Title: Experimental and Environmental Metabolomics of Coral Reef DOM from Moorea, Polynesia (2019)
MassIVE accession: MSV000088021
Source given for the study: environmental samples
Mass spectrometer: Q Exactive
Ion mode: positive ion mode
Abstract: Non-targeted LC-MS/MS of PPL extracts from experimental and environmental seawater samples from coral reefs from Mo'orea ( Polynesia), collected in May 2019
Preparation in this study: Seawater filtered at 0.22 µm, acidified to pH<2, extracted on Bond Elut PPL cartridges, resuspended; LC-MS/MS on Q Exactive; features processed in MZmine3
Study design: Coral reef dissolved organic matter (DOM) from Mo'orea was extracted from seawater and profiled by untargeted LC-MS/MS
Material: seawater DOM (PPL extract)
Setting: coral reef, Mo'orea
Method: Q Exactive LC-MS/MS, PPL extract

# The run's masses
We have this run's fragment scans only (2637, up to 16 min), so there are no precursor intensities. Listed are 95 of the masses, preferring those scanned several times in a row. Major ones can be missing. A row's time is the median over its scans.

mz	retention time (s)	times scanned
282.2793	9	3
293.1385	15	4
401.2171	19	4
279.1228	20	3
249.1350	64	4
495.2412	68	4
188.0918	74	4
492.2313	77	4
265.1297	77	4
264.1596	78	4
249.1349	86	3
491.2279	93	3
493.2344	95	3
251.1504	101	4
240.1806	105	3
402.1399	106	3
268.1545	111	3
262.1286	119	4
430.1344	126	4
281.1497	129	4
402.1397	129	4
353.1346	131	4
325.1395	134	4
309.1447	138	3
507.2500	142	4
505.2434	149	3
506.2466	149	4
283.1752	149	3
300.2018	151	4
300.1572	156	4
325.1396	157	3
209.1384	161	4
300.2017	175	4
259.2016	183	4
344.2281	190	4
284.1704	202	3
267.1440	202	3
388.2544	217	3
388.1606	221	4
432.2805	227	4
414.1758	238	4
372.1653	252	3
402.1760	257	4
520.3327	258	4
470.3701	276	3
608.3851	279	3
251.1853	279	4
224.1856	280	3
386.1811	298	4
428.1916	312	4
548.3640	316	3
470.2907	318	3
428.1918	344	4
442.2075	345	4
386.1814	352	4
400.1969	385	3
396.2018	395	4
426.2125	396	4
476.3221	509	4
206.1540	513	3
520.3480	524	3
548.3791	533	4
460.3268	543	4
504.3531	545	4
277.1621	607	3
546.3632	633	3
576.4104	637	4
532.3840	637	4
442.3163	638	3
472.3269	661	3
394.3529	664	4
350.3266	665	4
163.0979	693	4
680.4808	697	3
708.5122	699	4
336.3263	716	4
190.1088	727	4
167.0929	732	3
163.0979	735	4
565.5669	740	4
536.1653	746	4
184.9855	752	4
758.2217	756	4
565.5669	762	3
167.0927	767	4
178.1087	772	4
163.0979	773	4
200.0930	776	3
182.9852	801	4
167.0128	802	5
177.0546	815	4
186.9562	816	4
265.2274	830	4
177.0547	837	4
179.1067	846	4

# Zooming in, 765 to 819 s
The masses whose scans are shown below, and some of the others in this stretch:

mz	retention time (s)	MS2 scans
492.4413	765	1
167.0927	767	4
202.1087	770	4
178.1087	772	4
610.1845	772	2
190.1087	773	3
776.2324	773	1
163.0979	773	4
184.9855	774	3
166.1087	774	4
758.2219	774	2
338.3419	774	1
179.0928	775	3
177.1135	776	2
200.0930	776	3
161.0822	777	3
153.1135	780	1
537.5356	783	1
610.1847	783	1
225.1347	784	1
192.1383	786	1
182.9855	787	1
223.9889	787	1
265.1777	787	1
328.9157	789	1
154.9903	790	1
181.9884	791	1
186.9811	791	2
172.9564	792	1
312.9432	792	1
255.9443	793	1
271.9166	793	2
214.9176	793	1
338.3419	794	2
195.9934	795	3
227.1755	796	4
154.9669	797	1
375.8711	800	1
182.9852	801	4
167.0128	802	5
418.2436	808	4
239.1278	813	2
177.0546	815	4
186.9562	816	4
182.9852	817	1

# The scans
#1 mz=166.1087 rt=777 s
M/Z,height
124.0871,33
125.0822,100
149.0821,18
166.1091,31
Composition C7H12N5+; not identified further. Confidence 1.00.
Peak assignments: 124.0871 C6H10N3+ (CH2N2 lost) | 125.0822 C5H9N4+ (C2H3N lost) | 149.0821 C7H9N4+ (NH3 lost) | 166.1091 precursor

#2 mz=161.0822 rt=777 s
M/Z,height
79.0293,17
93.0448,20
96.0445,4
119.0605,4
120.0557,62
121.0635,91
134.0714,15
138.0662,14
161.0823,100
Composition C8H9N4+; not identified further. Confidence 1.00.
Peak assignments: 79.0293 C4H3N2+ (C4H6N2 lost) | 93.0448 C5H5N2+ (C3H4N2 lost) | 119.0605 C7H7N2+ (CH2N2 lost) | 120.0557 C6H6N3+ (C2H3N lost) | 121.0635 C6H7N3+• | 134.0714 C7H8N3+ (HCN lost) | 161.0823 precursor

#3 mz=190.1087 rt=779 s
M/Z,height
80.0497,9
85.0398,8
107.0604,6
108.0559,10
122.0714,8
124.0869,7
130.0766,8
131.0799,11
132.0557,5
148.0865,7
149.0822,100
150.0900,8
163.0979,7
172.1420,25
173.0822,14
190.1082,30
Composition C9H12N5+; not identified further. Confidence 0.99.
Peak assignments: 80.0497 C5H6N+ | 107.0604 C6H7N2+ (C3H5N3 lost) | 108.0559 C5H6N3+ (C4H6N2 lost) | 122.0714 C6H8N3+ (C3H4N2 lost) | 124.0869 C6H10N3+ (C3H2N2 lost) | 132.0557 C7H6N3+ (C2H6N2 lost) | 148.0865 C8H10N3+ (CH2N2 lost) | 149.0822 C7H9N4+ (C2H3N lost) | 163.0979 C8H11N4+ (HCN lost) | 173.0822 C9H9N4+ (NH3 lost) | 190.1082 precursor

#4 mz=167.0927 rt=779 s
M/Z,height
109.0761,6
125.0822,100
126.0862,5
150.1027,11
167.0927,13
Likely formula C7H10N4O ([M+H]+, ion C7H11N4O+). Confidence 0.95. Class: Organonitrogen compounds.
Ranked candidates for C7H10N4O [M+H]+: CC(=O)Nc1nc(C)nc(C)n1 (in silico) (6%) | CC(=O)Nc1nnc(C)c(C)n1 (in silico) (5%) | N-[6-(methylamino)pyrimidin-4-yl]acetamide, CNc1cc(NC(C)=O)ncn1 (4%) | not listed (85%)
Peak assignments: 109.0761 C6H9N2+ (CH2N2O lost) | 125.0822 C5H9N4+ (C2H2O lost) | 167.0927 precursor

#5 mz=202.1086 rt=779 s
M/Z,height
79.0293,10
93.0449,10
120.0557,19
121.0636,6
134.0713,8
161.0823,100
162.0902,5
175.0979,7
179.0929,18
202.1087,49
Composition C10H12N5+; not identified further. Confidence 0.99.
Peak assignments: 79.0293 C4H3N2+ | 93.0449 C5H5N2+ | 120.0557 C6H6N3+ (C4H6N2 lost) | 134.0713 C7H8N3+ (C3H4N2 lost) | 161.0823 C8H9N4+ (C2H3N lost) | 175.0979 C9H11N4+ (HCN lost) | 202.1087 precursor

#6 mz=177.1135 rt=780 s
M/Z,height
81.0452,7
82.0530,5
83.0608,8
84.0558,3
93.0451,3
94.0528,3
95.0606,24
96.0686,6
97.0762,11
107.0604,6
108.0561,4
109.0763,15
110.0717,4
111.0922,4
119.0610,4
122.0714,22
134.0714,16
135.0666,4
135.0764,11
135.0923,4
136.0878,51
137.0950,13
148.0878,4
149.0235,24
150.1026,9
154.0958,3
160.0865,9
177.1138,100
Composition C9H13N4+; not identified further. Confidence 1.00.
Peak assignments: 81.0452 C4H5N2+ (C5H8N2 lost) | 83.0608 C4H7N2+ (C5H6N2 lost) | 84.0558 C3H6N3+ (C6H7N lost) | 93.0451 C5H5N2+ (C4H8N2 lost) | 95.0606 C5H7N2+ (C4H6N2 lost) | 97.0762 C5H9N2+ (C4H4N2 lost) | 107.0604 C6H7N2+ (C3H6N2 lost) | 108.0561 C5H6N3+ (C4H7N lost) | 109.0763 C6H9N2+ (C3H4N2 lost) | 110.0717 C5H8N3+ (C4H5N lost) | 111.0922 C6H11N2+ (C3H2N2 lost) | 119.0610 C7H7N2+ (C2H6N2 lost) | 122.0714 C6H8N3+ (C3H5N lost) | 134.0714 C7H8N3+ (C2H5N lost) | 135.0666 C6H7N4+ (C3H6 lost) | 135.0923 C8H11N2+ (CH2N2 lost) | 136.0878 C7H10N3+ (C2H3N lost) | 137.0950 C7H11N3+• | 148.0878 C8H10N3+ (CH3N lost) | 150.1026 C8H12N3+ (HCN lost) | 160.0865 C9H10N3+ (NH3 lost) | 177.1138 precursor

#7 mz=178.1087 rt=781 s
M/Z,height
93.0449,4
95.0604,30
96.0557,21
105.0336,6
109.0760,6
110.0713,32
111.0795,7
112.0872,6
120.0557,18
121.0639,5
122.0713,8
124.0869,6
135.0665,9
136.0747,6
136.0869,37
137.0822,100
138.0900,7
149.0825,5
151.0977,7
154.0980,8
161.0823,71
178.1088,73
Composition C8H12N5+; not identified further. Confidence 1.00.
Peak assignments: 93.0449 C5H5N2+ (C3H7N3 lost) | 95.0604 C5H7N2+ (C3H5N3 lost) | 96.0557 C4H6N3+ (C4H6N2 lost) | 109.0760 C6H9N2+ (C2H3N3 lost) | 110.0713 C5H8N3+ (C3H4N2 lost) | 112.0872 C5H10N3+ (C3H2N2 lost) | 120.0557 C6H6N3+ (C2H6N2 lost) | 122.0713 C6H8N3+ (C2H4N2 lost) | 124.0869 C6H10N3+ (C2H2N2 lost) | 135.0665 C6H7N4+ (C2H5N lost) | 136.0869 C7H10N3+ (CH2N2 lost) | 137.0822 C6H9N4+ (C2H3N lost) | 149.0825 C7H9N4+ (CH3N lost) | 151.0977 C7H11N4+ (HCN lost) | 161.0823 C8H9N4+ (NH3 lost) | 178.1088 precursor

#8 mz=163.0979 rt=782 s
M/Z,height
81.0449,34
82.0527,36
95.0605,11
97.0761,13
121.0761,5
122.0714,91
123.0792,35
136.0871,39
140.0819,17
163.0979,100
Composition C8H11N4+; not identified further. Confidence 1.00.
Peak assignments: 81.0449 C4H5N2+ (C4H6N2 lost) | 95.0605 C5H7N2+ (C3H4N2 lost) | 97.0761 C5H9N2+ (C3H2N2 lost) | 121.0761 C7H9N2+ (CH2N2 lost) | 122.0714 C6H8N3+ (C2H3N lost) | 123.0792 C6H9N3+• | 136.0871 C7H10N3+ (HCN lost) | 163.0979 precursor

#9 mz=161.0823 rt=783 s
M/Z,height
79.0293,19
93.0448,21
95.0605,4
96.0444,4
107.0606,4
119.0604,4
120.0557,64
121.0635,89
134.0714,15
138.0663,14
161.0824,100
Composition C8H9N4+; not identified further. Confidence 1.00.
Peak assignments: 79.0293 C4H3N2+ (C4H6N2 lost) | 93.0448 C5H5N2+ (C3H4N2 lost) | 95.0605 C5H7N2+ (C3H2N2 lost) | 107.0606 C6H7N2+ (C2H2N2 lost) | 119.0604 C7H7N2+ (CH2N2 lost) | 120.0557 C6H6N3+ (C2H3N lost) | 121.0635 C6H7N3+• | 134.0714 C7H8N3+ (HCN lost) | 161.0824 precursor

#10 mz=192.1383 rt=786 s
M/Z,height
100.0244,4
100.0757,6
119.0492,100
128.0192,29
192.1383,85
Composition C12H18NO+; not identified further. Confidence 1.00.
Peak assignments: 100.0757 C5H10NO+ (C7H8 lost) | 119.0492 C8H7O+ (C4H11N lost) | 192.1383 precursor

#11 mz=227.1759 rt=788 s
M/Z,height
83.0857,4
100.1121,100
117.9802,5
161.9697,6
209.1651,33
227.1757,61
Likely formula C12H22N2O2 ([M+H]+, ion C12H23N2O2+). Confidence 0.90.
Ranked candidates for C12H22N2O2 [M+H]+: 1,8-diazacyclotetradecane-2,7-dione, O=C1CCCCC(=O)NCCCCCCN1 (44%) | not listed (56%)
Peak assignments: 83.0857 C6H11+ | 100.1121 C6H14N+ | 209.1651 C12H21N2O+ (H2O lost) | 227.1757 precursor

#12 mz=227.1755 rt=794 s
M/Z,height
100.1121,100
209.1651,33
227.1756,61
Composition C12H23N2O2+; not identified further. Confidence 1.00.
Peak assignments: 100.1121 C6H14N+ | 209.1651 C12H21N2O+ (H2O lost) | 227.1756 precursor

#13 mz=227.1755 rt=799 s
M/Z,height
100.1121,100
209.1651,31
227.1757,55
Composition C12H23N2O2+; not identified further. Confidence 1.00.
Peak assignments: 100.1121 C6H14N+ | 209.1651 C12H21N2O+ (H2O lost) | 227.1757 precursor

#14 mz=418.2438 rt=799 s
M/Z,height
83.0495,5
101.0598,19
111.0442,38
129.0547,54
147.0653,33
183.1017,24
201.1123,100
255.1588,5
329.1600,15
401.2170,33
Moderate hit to (AA-BD)2 cylic, O=C1CCCCC(=O)OCCCCOC(=O)CCCCC(=O)OCCCCO1; C20H32O8 as [M+NH4]+. The formula is firmer than the structure.
Peak assignments: 83.0495 C5H7O+ | 101.0598 C5H9O2+ | 111.0442 C6H7O2+ | 129.0547 C6H9O3+ | 147.0653 C6H11O4+ | 183.1017 C10H15O3+ | 201.1123 C10H17O4+ | 255.1588 C14H23O4+ | 401.2170 C20H33O8+ (NH3 lost)

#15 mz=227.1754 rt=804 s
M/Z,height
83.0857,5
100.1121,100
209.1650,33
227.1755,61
Composition C12H23N2O2+; not identified further. Confidence 1.00.
Peak assignments: 83.0857 C6H11+ | 100.1121 C6H14N+ | 209.1650 C12H21N2O+ (H2O lost) | 227.1755 precursor

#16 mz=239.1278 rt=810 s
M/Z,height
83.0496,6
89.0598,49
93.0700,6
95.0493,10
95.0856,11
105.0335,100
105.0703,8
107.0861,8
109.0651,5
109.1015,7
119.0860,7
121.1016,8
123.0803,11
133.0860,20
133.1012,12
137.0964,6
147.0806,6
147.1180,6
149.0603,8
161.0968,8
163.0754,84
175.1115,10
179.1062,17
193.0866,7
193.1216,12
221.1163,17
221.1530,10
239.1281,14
Likely formula C13H18O4 ([M+H]+, ion C13H19O4+). Confidence 0.95.
Peak assignments: 83.0496 C5H7O+ | 89.0598 C4H9O2+ | 93.0700 C7H9+ | 95.0493 C6H7O+ | 95.0856 C7H11+ | 105.0335 C7H5O+ | 105.0703 C8H9+ | 107.0861 C8H11+ | 109.0651 C7H9O+ | 109.1015 C8H13+ | 119.0860 C9H11+ | 121.1016 C9H13+ | 123.0803 C8H11O+ | 133.0860 C6H13O3+ | 133.1012 C10H13+ | 137.0964 C9H13O+ | 147.0806 C10H11O+ (C3H8O3 lost) | 149.0603 C9H9O2+ (C4H10O2 lost) | 161.0968 C11H13O+ (C2H6O3 lost) | 163.0754 C10H11O2+ (C3H8O2 lost) | 175.1115 C12H15O+ (CH2O2 + H2O lost) | 179.1062 C11H15O2+ (C2H4O2 lost) | 193.0866 C11H13O3+ (C2H6O lost) | 193.1216 C12H17O2+ (CH2O2 lost) | 239.1281 precursor

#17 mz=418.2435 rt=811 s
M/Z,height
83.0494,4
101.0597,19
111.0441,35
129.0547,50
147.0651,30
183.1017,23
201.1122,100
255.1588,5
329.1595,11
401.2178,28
[M+NH4]+ of C20H32O8. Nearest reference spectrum (AA-BD)2 cylic, O=C1CCCCC(=O)OCCCCOC(=O)CCCCC(=O)OCCCCO1; the fit is partial, so an isomer is as likely.
Peak assignments: 83.0494 C5H7O+ | 101.0597 C5H9O2+ | 111.0441 C6H7O2+ | 129.0547 C6H9O3+ | 147.0651 C6H11O4+ | 183.1017 C10H15O3+ | 201.1122 C10H17O4+ | 255.1588 C14H23O4+ | 401.2178 C20H33O8+ (NH3 lost)

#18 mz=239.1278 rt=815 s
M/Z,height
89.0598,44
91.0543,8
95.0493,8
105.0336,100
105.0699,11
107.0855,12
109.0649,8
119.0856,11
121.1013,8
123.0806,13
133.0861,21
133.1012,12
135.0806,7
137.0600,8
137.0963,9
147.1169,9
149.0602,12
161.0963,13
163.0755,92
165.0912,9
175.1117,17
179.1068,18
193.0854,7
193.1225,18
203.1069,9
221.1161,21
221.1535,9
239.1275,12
Likely formula C13H18O4 ([M+H]+, ion C13H19O4+). Confidence 0.95.
Peak assignments: 89.0598 C4H9O2+ | 91.0543 C7H7+ | 95.0493 C6H7O+ | 105.0336 C7H5O+ | 105.0699 C8H9+ | 107.0855 C8H11+ | 109.0649 C7H9O+ | 119.0856 C9H11+ | 121.1013 C9H13+ | 123.0806 C8H11O+ | 133.0861 C6H13O3+ | 133.1012 C10H13+ | 135.0806 C9H11O+ | 137.0600 C8H9O2+ | 137.0963 C9H13O+ | 147.1169 C11H15+ (C2H4O4 lost) | 149.0602 C9H9O2+ (C4H10O2 lost) | 161.0963 C11H13O+ (C2H6O3 lost) | 163.0755 C10H11O2+ (C3H8O2 lost) | 165.0912 C10H13O2+ (C3H6O2 lost) | 175.1117 C12H15O+ (CH2O2 + H2O lost) | 179.1068 C11H15O2+ (C2H4O2 lost) | 193.0854 C11H13O3+ (C2H6O lost) | 193.1225 C12H17O2+ (CH2O2 lost) | 203.1069 C13H15O2+ (2 H2O lost) | 239.1275 precursor

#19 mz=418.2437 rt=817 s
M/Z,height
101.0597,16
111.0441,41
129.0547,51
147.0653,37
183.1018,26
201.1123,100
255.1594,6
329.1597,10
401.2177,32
Tentative: (AA-BD)2 cylic (C20H32O8, [M+NH4]+), C1(=O)CCCCC(=O)OCCCCOC(=O)CCCCC(=O)OCCCCO1, or a close isomer.
Peak assignments: 101.0597 C5H9O2+ | 111.0441 C6H7O2+ | 129.0547 C6H9O3+ | 147.0653 C6H11O4+ | 183.1018 C10H15O3+ | 201.1123 C10H17O4+ | 255.1594 C14H23O4+ | 401.2177 C20H33O8+ (NH3 lost)

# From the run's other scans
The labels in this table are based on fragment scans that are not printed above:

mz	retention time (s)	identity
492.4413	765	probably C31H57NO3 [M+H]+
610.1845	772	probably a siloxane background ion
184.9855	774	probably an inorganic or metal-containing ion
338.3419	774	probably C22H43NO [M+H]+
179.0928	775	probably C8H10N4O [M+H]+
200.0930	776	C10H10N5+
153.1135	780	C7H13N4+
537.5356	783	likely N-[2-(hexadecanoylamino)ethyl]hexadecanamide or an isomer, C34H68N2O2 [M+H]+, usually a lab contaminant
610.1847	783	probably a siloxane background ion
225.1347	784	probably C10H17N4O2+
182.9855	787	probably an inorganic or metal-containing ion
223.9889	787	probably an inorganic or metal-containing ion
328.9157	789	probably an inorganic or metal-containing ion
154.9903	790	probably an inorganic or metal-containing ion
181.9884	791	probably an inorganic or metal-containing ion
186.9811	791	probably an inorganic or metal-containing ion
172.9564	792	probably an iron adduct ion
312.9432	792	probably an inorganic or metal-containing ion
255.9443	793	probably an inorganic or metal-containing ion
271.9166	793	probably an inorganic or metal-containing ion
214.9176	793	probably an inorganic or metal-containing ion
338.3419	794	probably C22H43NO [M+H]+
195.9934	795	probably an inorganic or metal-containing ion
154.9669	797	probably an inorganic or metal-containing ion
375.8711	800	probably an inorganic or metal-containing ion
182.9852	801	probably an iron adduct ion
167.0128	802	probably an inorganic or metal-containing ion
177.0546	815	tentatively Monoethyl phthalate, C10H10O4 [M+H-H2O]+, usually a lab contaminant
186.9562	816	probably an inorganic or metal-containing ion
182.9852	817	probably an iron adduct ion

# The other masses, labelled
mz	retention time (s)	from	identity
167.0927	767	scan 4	probably C7H10N4O [M+H]+
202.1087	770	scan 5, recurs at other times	C10H12N5+ (perhaps background, or a peak's tail)
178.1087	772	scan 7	C8H12N5+
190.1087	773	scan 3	C9H12N5+
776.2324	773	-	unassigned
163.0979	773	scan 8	C8H11N4+
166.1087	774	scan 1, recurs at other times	C7H12N5+ (perhaps background, or a peak's tail)
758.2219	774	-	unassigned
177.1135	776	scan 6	C9H13N4+
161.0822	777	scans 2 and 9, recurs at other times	C8H9N4+ (perhaps background, or a peak's tail)
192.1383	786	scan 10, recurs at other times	C12H18NO+ (perhaps background, or a peak's tail)
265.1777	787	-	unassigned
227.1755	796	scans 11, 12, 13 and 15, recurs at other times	probably C12H22N2O2 [M+H]+ (perhaps background, or a peak's tail)
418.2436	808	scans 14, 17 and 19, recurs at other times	tentatively (AA-BD)2 cylic or an isomer, C20H32O8 [M+NH4]+, usually a lab contaminant (perhaps background, or a peak's tail)
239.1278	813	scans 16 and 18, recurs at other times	probably C13H18O4 [M+H]+ (perhaps background, or a peak's tail)